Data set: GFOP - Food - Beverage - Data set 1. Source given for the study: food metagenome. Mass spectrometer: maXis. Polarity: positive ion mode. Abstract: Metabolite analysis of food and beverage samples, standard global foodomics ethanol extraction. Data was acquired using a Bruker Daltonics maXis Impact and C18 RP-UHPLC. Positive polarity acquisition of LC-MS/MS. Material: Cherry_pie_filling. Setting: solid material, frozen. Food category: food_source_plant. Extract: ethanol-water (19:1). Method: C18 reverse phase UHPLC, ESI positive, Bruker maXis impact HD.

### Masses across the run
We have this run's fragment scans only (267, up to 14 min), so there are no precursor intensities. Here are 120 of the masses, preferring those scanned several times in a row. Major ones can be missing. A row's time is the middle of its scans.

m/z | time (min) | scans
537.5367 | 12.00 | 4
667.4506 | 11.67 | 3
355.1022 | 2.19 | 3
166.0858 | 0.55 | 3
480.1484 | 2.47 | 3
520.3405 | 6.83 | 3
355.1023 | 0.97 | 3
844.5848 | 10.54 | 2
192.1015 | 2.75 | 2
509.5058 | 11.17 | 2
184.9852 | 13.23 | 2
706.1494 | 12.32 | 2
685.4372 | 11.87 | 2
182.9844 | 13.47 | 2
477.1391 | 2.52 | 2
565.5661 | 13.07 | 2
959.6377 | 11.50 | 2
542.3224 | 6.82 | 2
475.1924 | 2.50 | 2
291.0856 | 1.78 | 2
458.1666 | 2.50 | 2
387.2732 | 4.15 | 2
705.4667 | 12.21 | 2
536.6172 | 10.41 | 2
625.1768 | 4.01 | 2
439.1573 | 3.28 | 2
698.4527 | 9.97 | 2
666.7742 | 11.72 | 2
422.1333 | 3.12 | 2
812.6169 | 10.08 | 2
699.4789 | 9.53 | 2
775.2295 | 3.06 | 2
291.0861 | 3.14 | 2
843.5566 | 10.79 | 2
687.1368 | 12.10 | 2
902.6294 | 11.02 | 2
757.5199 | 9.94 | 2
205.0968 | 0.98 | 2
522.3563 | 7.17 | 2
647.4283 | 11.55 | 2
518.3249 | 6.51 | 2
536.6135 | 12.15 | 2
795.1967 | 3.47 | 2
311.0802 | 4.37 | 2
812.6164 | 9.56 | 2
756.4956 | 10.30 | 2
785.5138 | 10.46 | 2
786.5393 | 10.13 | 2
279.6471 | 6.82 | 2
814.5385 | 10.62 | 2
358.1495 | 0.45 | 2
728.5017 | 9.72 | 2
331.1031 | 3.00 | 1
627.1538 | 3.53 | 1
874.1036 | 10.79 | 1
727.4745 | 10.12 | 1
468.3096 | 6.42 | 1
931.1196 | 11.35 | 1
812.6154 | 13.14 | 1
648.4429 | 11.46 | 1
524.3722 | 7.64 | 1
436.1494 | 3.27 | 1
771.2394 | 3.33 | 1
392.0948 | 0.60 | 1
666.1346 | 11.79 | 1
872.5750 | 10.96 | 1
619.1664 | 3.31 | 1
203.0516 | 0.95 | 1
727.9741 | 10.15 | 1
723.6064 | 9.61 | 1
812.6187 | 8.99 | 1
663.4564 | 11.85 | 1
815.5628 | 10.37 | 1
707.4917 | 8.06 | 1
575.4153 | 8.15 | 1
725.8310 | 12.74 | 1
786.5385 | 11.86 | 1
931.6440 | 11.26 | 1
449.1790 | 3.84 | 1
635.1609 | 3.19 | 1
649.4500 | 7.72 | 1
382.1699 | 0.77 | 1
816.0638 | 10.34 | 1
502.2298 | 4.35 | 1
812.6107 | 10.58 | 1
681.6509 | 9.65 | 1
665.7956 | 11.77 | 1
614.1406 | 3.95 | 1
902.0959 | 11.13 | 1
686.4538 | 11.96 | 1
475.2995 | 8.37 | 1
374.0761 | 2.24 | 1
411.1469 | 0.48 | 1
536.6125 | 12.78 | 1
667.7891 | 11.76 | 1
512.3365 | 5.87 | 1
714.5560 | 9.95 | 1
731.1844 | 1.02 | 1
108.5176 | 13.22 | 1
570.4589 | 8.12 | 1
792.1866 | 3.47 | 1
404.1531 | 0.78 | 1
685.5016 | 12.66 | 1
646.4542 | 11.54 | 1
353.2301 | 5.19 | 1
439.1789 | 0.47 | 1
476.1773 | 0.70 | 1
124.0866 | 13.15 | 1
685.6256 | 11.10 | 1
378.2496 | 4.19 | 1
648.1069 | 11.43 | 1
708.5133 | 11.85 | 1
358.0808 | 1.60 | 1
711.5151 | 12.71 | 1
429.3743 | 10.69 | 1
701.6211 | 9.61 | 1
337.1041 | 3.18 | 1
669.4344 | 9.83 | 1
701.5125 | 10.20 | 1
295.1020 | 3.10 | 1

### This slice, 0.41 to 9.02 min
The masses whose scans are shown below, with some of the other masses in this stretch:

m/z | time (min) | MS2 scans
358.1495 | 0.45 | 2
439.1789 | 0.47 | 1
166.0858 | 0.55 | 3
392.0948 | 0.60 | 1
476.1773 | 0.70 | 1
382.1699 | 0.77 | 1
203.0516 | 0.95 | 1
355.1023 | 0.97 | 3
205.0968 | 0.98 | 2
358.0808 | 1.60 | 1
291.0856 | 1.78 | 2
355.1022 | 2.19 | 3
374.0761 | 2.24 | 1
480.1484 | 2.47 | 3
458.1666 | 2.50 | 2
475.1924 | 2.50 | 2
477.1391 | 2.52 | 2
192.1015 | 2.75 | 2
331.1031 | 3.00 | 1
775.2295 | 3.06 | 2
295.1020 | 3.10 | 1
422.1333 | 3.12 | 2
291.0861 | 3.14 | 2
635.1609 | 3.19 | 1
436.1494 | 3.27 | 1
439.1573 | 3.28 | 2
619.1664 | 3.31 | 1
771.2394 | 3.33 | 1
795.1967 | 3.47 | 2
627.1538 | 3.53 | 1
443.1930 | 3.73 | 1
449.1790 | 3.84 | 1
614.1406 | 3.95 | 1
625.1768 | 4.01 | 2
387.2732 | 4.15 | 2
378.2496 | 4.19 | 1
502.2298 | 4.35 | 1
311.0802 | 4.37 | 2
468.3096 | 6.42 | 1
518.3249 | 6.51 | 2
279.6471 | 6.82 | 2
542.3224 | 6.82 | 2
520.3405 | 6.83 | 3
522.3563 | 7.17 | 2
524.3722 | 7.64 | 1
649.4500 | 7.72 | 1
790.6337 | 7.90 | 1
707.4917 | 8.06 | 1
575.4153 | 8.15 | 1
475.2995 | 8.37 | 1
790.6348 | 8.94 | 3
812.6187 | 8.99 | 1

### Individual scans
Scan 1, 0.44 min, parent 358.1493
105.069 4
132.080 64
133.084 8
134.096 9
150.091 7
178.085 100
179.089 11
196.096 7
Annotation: Likely formula C16H23NO8 ([M+H]+, ion C16H24NO8+). Confidence 0.97. Likely class: Carboxylic acids and derivatives.
Peak formulas, by exact mass: 132.080: C9H10N+; 134.096: C9H12N+; 150.091: C9H12NO+; 178.085: C10H12NO2+ loss of C6H12O6; 196.096: C10H14NO3+ loss of C6H10O5

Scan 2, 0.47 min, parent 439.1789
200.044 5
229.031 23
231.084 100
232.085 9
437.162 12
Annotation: Ranked ion formulas (unconfirmed): C23H27N4O3S+ 0.14.

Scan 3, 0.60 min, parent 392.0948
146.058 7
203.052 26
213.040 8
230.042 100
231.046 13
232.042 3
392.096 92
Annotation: Likely formula C16H19NO9 ([M+Na]+, ion C16H19NNaO9+). Confidence 0.98.
Peak formulas, by exact mass: 146.058: C7H9NNaO+; 203.052: C6H12NaO6+ loss of C10H7NO3; 213.040: C9H9O6+ loss of C7H10NNaO3; 230.042: C10H9NNaO4+ loss of C6H10O5; 392.096: C16H19NNaO9+ precursor
Ranked candidates for C16H19NO9 [M+Na]+: O=C(O)CC1(OC2OC(CO)C(O)C(O)C2O)C(=O)Nc2ccccc21 16%; something else 84%

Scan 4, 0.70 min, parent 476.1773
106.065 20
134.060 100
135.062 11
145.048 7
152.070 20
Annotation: Composition C20H30NO12+; not identified further. Confidence 1.00.
Peak formulas, by exact mass: 106.065: C7H8N+; 134.060: C8H8NO+; 145.048: C6H9O4+; 152.070: C8H10NO2+

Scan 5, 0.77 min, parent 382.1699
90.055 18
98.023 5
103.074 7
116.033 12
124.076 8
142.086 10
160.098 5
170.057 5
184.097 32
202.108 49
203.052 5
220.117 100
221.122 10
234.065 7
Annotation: [M+H]+ of C15H27NO10; a weak lead is CC(C)(COC1OC(CO)C(O)C(O)C1O)C(O)C(=O)NCCC(=O)O or something close to it. Confidence 0.56. Likely class: Fatty Acyls.
Peak formulas, by exact mass: 90.055: C3H8NO2+; 98.023: C4H4NO2+; 103.074: C5H11O2+; 116.033: C4H6NO3+; 124.076: C7H10NO+; 142.086: C7H12NO2+; 184.097: C9H14NO3+ loss of C6H14O7; 202.108: C9H16NO4+ loss of C6H12O6; 220.117: C9H18NO5+ loss of C6H10O5
Ranked candidates for C15H27NO10 [M+H]+: CC(C)(COC1OC(CO)C(O)C(O)C1O)C(O)C(=O)NCCC(=O)O 24%; something else 76%

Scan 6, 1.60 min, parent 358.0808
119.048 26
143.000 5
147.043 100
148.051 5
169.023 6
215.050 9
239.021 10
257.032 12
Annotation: Ranked ion formulas (unconfirmed): C12H16N5O6S+ 0.38. Fragments with one fitting formula: 169.023 C6H5N2O4+.

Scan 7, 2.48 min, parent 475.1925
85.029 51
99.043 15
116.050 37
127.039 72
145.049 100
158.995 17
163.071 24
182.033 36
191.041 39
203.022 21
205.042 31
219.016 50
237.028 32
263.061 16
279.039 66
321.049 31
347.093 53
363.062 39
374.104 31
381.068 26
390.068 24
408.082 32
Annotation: [M+NH4]+ of C20H27NO11; a weak lead is amygdalin, N#CC(OC1OC(COC2OC(CO)C(O)C(O)C2O)C(O)C(O)C1O)c1ccccc1 or something close to it. Confidence 0.58.
Peak formulas, by exact mass: 85.029: C4H5O2+; 99.043: C5H7O2+; 116.050: C8H6N+; 127.039: C6H7O3+; 145.049: C6H9O4+; 163.071: C5H11N2O4+; 263.061: C6H15O11+

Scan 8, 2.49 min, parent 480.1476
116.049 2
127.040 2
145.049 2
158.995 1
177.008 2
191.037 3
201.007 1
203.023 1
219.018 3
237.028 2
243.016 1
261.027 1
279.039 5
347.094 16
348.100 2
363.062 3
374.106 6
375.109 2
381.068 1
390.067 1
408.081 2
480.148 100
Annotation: Elutes with scan 7, and the two masses fit one molecule, C20H27NO11, as [M+NH4]+ there and [M+Na]+ here. amygdalin, N#CC(OC1OC(COC2OC(CO)C(O)C(O)C2O)C(O)C(O)C1O)c1ccccc1 or a close isomer (C20H27NO11, [M+Na]+). Confidence 0.96. Likely class: Organooxygen compounds.
Peak formulas, by exact mass: 116.049: C8H6N+; 145.049: C6H9O4+; 480.148: C20H27NNaO11+ precursor
Ranked candidates for C20H27NO11 [M+Na]+: amygdalin, N#CC(OC1OC(COC2OC(CO)C(O)C(O)C2O)C(O)C(O)C1O)c1ccccc1 46%; something else 54%

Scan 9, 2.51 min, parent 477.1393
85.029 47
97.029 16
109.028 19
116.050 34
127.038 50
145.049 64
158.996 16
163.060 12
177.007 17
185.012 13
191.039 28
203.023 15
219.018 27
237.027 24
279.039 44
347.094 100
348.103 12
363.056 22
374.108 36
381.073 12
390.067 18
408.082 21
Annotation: Fragments with one fitting formula: 116.050 C8H6N+, 85.029 C4H5O2+.

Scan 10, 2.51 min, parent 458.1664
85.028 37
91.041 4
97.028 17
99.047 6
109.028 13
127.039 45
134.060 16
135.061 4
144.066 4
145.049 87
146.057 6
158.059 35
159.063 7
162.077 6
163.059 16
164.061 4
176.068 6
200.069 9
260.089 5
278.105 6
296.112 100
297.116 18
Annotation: Appears at about the same time as scan 8, and the two masses fit one molecule, C20H27NO11, as [M+Na]+ there and [M+H]+ here. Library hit: amygdalin; C20H27NO11; [M+H]+; O(C(C#N)c1ccccc1)C1OC(COC2OC(CO)C(O)C(O)C2O)C(O)C(O)C1O. No standard was run, so an isomer is possible. Belongs to Organic oxygen compounds / Organooxygen compounds.
Peak formulas, by exact mass: 85.028: C4H5O2+; 97.028: C5H5O2+; 109.028: C6H5O2+; 127.039: C6H7O3+; 134.060: C8H8NO+; 144.066: C6H10NO3+; 145.049: C6H9O4+; 158.059: C10H8NO+; 163.059: C6H11O5+; 200.069: C12H10NO2+; 260.089: C14H14NO4+ loss of C6H14O7; 296.112: C14H18NO6+ loss of C6H10O5

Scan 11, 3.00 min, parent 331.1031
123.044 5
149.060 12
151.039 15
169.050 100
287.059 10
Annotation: Likely formula C14H18O9 ([M+H]+, ion C14H19O9+). Confidence 0.76.
Peak formulas, by exact mass: 123.044: C7H7O2+; 149.060: C9H9O2+ loss of C5H10O7; 151.039: C8H7O3+ loss of C6H12O6; 169.050: C8H9O4+ loss of C6H10O5
Ranked candidates for C14H18O9 [M+H]+: Myrciaphenone A, CC(=O)c1c(O)cc(O)cc1OC1OC(CO)C(O)C(O)C1O 22%; Phloracetophenone 4'-O-glucoside, CC(=O)c1c(O)cc(OC2OC(CO)C(O)C(O)C2O)cc1O 8%; CC(=O)c1cc(O)c(O)c(OC2OC(CO)C(O)C(O)C2O)c1 3%; something else 67%

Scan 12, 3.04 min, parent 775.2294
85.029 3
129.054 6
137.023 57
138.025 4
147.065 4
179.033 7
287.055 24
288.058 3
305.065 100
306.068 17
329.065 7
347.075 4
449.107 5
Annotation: Likely formula C33H42O21 ([M+H]+, ion C33H43O21+). Confidence 0.98. Likely class: Flavonoids.
Peak formulas, by exact mass: 129.054: C6H9O3+; 137.023: C7H5O3+; 147.065: C6H11O4+; 179.033: C9H7O4+; 287.055: C15H11O6+; 305.065: C15H13O7+; 329.065: C17H13O7+; 449.107: C21H21O11+

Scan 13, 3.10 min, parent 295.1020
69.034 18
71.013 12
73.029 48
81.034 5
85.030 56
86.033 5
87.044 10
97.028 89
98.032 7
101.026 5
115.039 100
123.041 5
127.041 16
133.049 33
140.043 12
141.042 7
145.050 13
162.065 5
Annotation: Composition C11H19O9+; not identified further. Confidence 1.00.
Peak formulas, by exact mass: 69.034: C4H5O+; 71.013: C3H3O2+; 73.029: C3H5O2+; 81.034: C5H5O+; 85.030: C4H5O2+; 87.044: C4H7O2+; 97.028: C5H5O2+ loss of C6H14O7; 115.039: C5H7O3+ loss of C6H12O6; 133.049: C5H9O4+ loss of C6H10O5; 145.050: C6H9O4+ loss of C5H10O5

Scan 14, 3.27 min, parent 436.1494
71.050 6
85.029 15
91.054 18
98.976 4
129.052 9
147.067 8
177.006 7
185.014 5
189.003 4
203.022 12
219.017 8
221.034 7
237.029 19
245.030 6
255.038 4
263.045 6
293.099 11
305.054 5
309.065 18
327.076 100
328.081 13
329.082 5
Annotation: Ranked ion formulas (unconfirmed): C23H22N3O6+ 0.26. Fragments with one fitting formula: 91.054 C7H7+, 85.029 C4H5O2+, 71.050 C4H7O+. Commonly read as 91.054 (benzyl or tropylium), though other structures fit.

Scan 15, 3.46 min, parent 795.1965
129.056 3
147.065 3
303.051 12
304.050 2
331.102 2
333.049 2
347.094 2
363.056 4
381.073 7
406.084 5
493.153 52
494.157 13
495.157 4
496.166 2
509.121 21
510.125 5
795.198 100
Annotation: Likely formula C33H40O21 ([M+Na]+, ion C33H40NaO21+). Confidence 0.90. Likely class: Flavonoids.
Peak formulas, by exact mass: 129.056: C6H9O3+; 147.065: C6H11O4+; 303.051: C15H11O7+; 363.056: C13H15O12+; 795.198: C33H40NaO21+ precursor
Ranked candidates for C33H40O21 [M+Na]+: quercetin-3-O-glc-1-3-rham-1-6-glucoside, CC1OC(OCC2OC(Oc3c(-c4ccc(O)c(O)c4)oc4cc(O)cc(O)c4c3=O)C(O)C(O)C2O)C(O)C(OC2OC(CO)C(O)C(O)C2O)C1O 11%; Quercetin 3-O-glucosylrutinoside, CC1OC(OCC2OC(Oc3c(-c4ccc(O)c(O)c4)oc4cc(O)cc(O)c4c3=O)C(O)C(O)C2O)C(O)C(O)C1OC1OC(CO)C(O)C(O)C1O 4%; something else 85%

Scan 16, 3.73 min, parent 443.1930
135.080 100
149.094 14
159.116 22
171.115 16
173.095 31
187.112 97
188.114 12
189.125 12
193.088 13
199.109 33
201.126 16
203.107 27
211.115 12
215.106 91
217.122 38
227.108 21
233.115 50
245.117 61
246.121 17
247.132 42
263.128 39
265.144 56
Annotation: Likely formula C21H30O10 ([M+H]+, ion C21H31O10+). Confidence 0.96. Likely class: Prenol lipids.
Peak formulas, by exact mass: 135.080: C9H11O+; 159.116: C12H15+; 171.115: C13H15+; 173.095: C12H13O+; 187.112: C13H15O+; 201.126: C14H17O+; 203.107: C13H15O2+; 215.106: C14H15O2+; 217.122: C14H17O2+; 227.108: C15H15O2+; 233.115: C14H17O3+; 245.117: C15H17O3+ loss of C6H14O7; 247.132: C15H19O3+ loss of C6H12O7; 263.128: C15H19O4+ loss of C6H12O6; 265.144: C15H21O4+ loss of C6H10O6
Ranked candidates for C21H30O10 [M+H]+: CC(C=CC1(O)C(C)=CC(=O)CC1(C)COC1OC(CO)C(O)C(O)C1O)=CC(=O)O 8%; CC(C=CC1(O)C(COC2OC(CO)C(O)C(O)C2O)=CC(=O)CC1(C)C)=CC(=O)O 5%; something else 87%

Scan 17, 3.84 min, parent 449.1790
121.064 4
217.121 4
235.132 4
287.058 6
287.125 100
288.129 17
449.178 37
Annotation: Likely formula C21H30O9 ([M+Na]+, ion C21H30NaO9+). Confidence 0.92.
Peak formulas, by exact mass: 235.132: C14H19O3+; 287.125: C15H20NaO4+ loss of C6H10O5; 449.178: C21H30NaO9+ precursor

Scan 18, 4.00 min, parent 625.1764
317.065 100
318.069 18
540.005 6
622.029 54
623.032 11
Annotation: Composition C28H33O16+; not identified further. Confidence 1.00. Likely class: Flavonoids.
Peak formulas, by exact mass: 317.065: C16H13O7+

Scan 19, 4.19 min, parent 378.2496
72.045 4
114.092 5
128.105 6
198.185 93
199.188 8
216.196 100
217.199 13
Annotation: Best ion formula, uncertain: C18H36NO7+. Confidence 0.76.
Peak formulas, by exact mass: 72.045: C3H6NO+; 114.092: C6H12NO+; 198.185: C12H24NO+ loss of C6H12O6; 216.196: C12H26NO2+ loss of C6H10O5
Ranked candidates for C18H35NO7 [M+H]+: CCCCCCCC(=O)NCCCCOC1OC(CO)C(O)C(O)C1O 9%; CCCCCCCCCC(=O)NCCOC1OC(CO)C(O)C(O)C1O (in silico) 3%; something else 88%

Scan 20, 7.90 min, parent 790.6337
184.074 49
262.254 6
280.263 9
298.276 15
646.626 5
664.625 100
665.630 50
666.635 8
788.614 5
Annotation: Composition C44H89NO8P+; not identified further. Confidence 0.97.
Peak formulas, by exact mass: 262.254: C18H32N+; 280.263: C18H34NO+; 298.276: C18H36NO2+; 646.626: C39H85NO3P+ loss of C5H4O5; 664.625: C42H82NO4+ loss of C2H7O4P

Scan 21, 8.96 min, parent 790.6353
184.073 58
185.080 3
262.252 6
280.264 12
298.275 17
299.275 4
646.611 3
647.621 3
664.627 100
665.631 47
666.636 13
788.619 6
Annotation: PC 36:0, C44H88NO8P, [M+H]+; phosphatidylcholine by its class-specific fragments.
Peak formulas, by exact mass: 184.073: C5H15NO4P+; 262.252: C18H32N+; 280.264: C18H34NO+; 298.275: C18H36NO2+

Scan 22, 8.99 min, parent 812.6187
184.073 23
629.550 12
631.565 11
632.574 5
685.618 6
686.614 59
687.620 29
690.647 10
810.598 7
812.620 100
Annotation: Best ion formula, uncertain: C44H88NNaO8P+. Another ion of the same compound would help confirm this. Confidence 0.87.
Peak formulas, by exact mass: 686.614: C41H85NO4P+ loss of C3H3NaO4; 812.620: C44H88NNaO8P+ precursor

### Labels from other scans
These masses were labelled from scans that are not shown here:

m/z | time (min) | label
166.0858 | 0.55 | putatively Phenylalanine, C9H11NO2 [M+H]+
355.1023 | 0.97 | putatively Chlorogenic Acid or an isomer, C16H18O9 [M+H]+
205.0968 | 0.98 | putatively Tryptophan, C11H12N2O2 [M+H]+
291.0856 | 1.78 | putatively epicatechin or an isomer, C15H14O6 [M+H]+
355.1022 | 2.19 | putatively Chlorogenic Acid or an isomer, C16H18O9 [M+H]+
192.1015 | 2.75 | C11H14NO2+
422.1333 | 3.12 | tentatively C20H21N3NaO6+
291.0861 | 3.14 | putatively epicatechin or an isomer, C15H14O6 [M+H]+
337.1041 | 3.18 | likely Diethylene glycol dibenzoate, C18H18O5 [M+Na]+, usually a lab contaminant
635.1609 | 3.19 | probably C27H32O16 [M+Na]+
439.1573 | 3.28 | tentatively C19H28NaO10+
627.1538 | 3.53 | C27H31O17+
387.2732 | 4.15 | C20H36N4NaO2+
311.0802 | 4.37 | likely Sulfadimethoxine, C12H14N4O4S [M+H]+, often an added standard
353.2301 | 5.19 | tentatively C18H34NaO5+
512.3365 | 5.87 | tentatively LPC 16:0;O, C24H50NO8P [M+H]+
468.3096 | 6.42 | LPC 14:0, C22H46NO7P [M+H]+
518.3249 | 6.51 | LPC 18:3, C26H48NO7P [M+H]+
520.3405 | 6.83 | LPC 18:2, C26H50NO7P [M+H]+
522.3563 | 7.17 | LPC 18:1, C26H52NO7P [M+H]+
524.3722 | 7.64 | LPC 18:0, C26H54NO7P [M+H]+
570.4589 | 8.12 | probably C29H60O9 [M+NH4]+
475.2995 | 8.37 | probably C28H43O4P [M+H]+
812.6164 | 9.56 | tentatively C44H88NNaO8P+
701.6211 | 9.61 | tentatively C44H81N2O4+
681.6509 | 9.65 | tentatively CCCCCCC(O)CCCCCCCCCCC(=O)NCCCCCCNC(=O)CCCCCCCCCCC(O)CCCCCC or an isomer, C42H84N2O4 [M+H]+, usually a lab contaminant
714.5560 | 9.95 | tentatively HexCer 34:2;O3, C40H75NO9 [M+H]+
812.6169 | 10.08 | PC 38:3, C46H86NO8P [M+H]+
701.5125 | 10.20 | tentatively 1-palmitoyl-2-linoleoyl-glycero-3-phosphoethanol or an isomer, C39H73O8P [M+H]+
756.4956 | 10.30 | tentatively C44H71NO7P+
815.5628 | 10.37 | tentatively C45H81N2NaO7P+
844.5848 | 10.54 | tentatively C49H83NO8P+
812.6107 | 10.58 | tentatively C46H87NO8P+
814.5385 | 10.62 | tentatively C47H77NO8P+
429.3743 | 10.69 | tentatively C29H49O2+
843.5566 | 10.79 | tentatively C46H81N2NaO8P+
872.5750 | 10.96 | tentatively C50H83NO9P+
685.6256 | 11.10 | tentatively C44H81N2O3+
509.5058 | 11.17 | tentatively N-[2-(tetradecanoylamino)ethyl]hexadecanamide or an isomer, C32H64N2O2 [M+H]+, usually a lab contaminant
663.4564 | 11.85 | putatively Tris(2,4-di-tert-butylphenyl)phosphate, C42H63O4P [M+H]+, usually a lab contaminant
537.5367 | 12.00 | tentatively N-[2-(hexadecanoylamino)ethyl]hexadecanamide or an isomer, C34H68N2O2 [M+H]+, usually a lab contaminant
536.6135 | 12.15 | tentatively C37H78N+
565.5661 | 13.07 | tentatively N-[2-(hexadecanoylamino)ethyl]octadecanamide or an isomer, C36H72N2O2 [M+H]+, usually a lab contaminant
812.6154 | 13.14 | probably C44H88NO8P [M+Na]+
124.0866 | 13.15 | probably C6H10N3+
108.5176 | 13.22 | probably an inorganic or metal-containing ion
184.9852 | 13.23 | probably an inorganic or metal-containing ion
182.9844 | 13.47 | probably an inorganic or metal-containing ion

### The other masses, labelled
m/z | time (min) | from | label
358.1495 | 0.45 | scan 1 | probably C16H23NO8 [M+H]+
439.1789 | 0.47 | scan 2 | unknown
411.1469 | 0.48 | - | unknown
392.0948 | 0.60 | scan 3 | probably C16H19NO9 [M+Na]+
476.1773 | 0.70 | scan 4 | C20H30NO12+
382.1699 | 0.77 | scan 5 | tentatively CC(C)(COC1OC(CO)C(O)C(O)C1O)C(O)C(=O)NCCC(=O)O or an isomer, C15H27NO10 [M+H]+
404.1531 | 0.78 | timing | probably [M+Na]+ of the molecule that gives 382.1699 (C15H27NO10)
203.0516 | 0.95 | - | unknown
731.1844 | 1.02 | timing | probably [2M+Na]+ of the molecule that gives 355.1023 (putatively Chlorogenic Acid or an isomer)
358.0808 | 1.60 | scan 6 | unknown
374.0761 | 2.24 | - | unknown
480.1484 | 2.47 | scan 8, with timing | probably [M+Na]+ of the molecule that gives 458.1666 (putatively amygdalin or an isomer)
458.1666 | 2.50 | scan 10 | putatively amygdalin or an isomer, C20H27NO11 [M+H]+
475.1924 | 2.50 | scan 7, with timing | probably [M+NH4]+ of the molecule that gives 458.1666 (putatively amygdalin or an isomer)
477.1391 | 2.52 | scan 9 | unknown
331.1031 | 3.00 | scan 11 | probably C14H18O9 [M+H]+
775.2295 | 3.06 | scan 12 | probably C33H42O21 [M+H]+
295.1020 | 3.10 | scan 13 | C11H19O9+
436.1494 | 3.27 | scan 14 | unknown
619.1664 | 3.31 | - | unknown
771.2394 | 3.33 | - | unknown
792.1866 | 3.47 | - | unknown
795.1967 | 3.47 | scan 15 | probably C33H40O21 [M+Na]+
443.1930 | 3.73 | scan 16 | probably C21H30O10 [M+H]+
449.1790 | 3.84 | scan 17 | probably C21H30O9 [M+Na]+
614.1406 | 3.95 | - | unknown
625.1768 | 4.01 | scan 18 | C28H33O16+
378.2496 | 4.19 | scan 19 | tentatively C18H36NO7+
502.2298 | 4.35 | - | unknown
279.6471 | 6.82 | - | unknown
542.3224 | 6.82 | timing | probably [M+Na]+ of the molecule that gives 520.3405 (LPC 18:2)
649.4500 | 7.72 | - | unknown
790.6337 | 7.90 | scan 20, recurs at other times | C44H89NO8P+ (perhaps background, or a peak's tail)
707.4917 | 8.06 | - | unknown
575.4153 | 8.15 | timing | probably [M+Na]+ of the molecule that gives 570.4589 (C29H60O9)
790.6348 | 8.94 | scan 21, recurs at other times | PC 36:0, C44H88NO8P [M+H]+ (perhaps background, or a peak's tail)
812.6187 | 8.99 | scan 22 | tentatively C44H88NNaO8P+
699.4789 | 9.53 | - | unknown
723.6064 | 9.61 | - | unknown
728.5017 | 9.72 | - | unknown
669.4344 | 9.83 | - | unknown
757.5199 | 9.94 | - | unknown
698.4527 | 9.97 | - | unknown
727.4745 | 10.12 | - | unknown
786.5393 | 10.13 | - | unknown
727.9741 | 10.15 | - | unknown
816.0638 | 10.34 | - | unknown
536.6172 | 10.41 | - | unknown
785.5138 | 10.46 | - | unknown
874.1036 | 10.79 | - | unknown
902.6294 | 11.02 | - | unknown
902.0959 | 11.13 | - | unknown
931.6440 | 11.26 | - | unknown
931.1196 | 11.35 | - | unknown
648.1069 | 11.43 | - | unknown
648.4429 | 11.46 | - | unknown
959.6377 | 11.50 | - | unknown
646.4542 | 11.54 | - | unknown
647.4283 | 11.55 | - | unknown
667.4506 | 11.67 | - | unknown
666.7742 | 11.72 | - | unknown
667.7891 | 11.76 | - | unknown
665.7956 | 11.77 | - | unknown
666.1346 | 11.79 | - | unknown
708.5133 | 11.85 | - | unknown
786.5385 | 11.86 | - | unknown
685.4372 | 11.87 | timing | probably [M+Na]+ of the molecule that gives 663.4564 (putatively Tris(2,4-di-tert-butylphenyl)phosphate), usually a lab contaminant
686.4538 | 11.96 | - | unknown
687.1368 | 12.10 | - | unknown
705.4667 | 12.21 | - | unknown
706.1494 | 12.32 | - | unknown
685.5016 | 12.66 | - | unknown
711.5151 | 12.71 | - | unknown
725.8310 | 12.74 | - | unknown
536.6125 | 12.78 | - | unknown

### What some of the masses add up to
- At 0.77 min, 2 masses probably come from one molecule, tentatively CC(C)(COC1OC(CO)C(O)C(O)C1O)C(O)C(=O)NCCC(=O)O or an isomer (C15H27NO10): 382.1699 [M+H]+ and 404.1531 [M+Na]+.
- At 0.97 min, 2 masses probably come from one molecule, putatively Chlorogenic Acid or an isomer (C16H18O9): 355.1023 [M+H]+ and 731.1844 [2M+Na]+.
- At 2.50 min, 3 masses probably come from one molecule, putatively amygdalin or an isomer (C20H27NO11): 458.1666 [M+H]+, 480.1484 [M+Na]+ and 475.1924 [M+NH4]+.
- At 6.83 min, 2 masses probably come from one molecule, LPC 18:2 (C26H50NO7P): 520.3405 [M+H]+ and 542.3224 [M+Na]+.
- At 8.12 min, 2 masses probably come from one molecule, C29H60O9: 570.4589 [M+NH4]+ and 575.4153 [M+Na]+.
- At 11.85 min, 2 masses probably come from one molecule, putatively Tris(2,4-di-tert-butylphenyl)phosphate (C42H63O4P), usually a lab contaminant: 663.4564 [M+H]+ and 685.4372 [M+Na]+.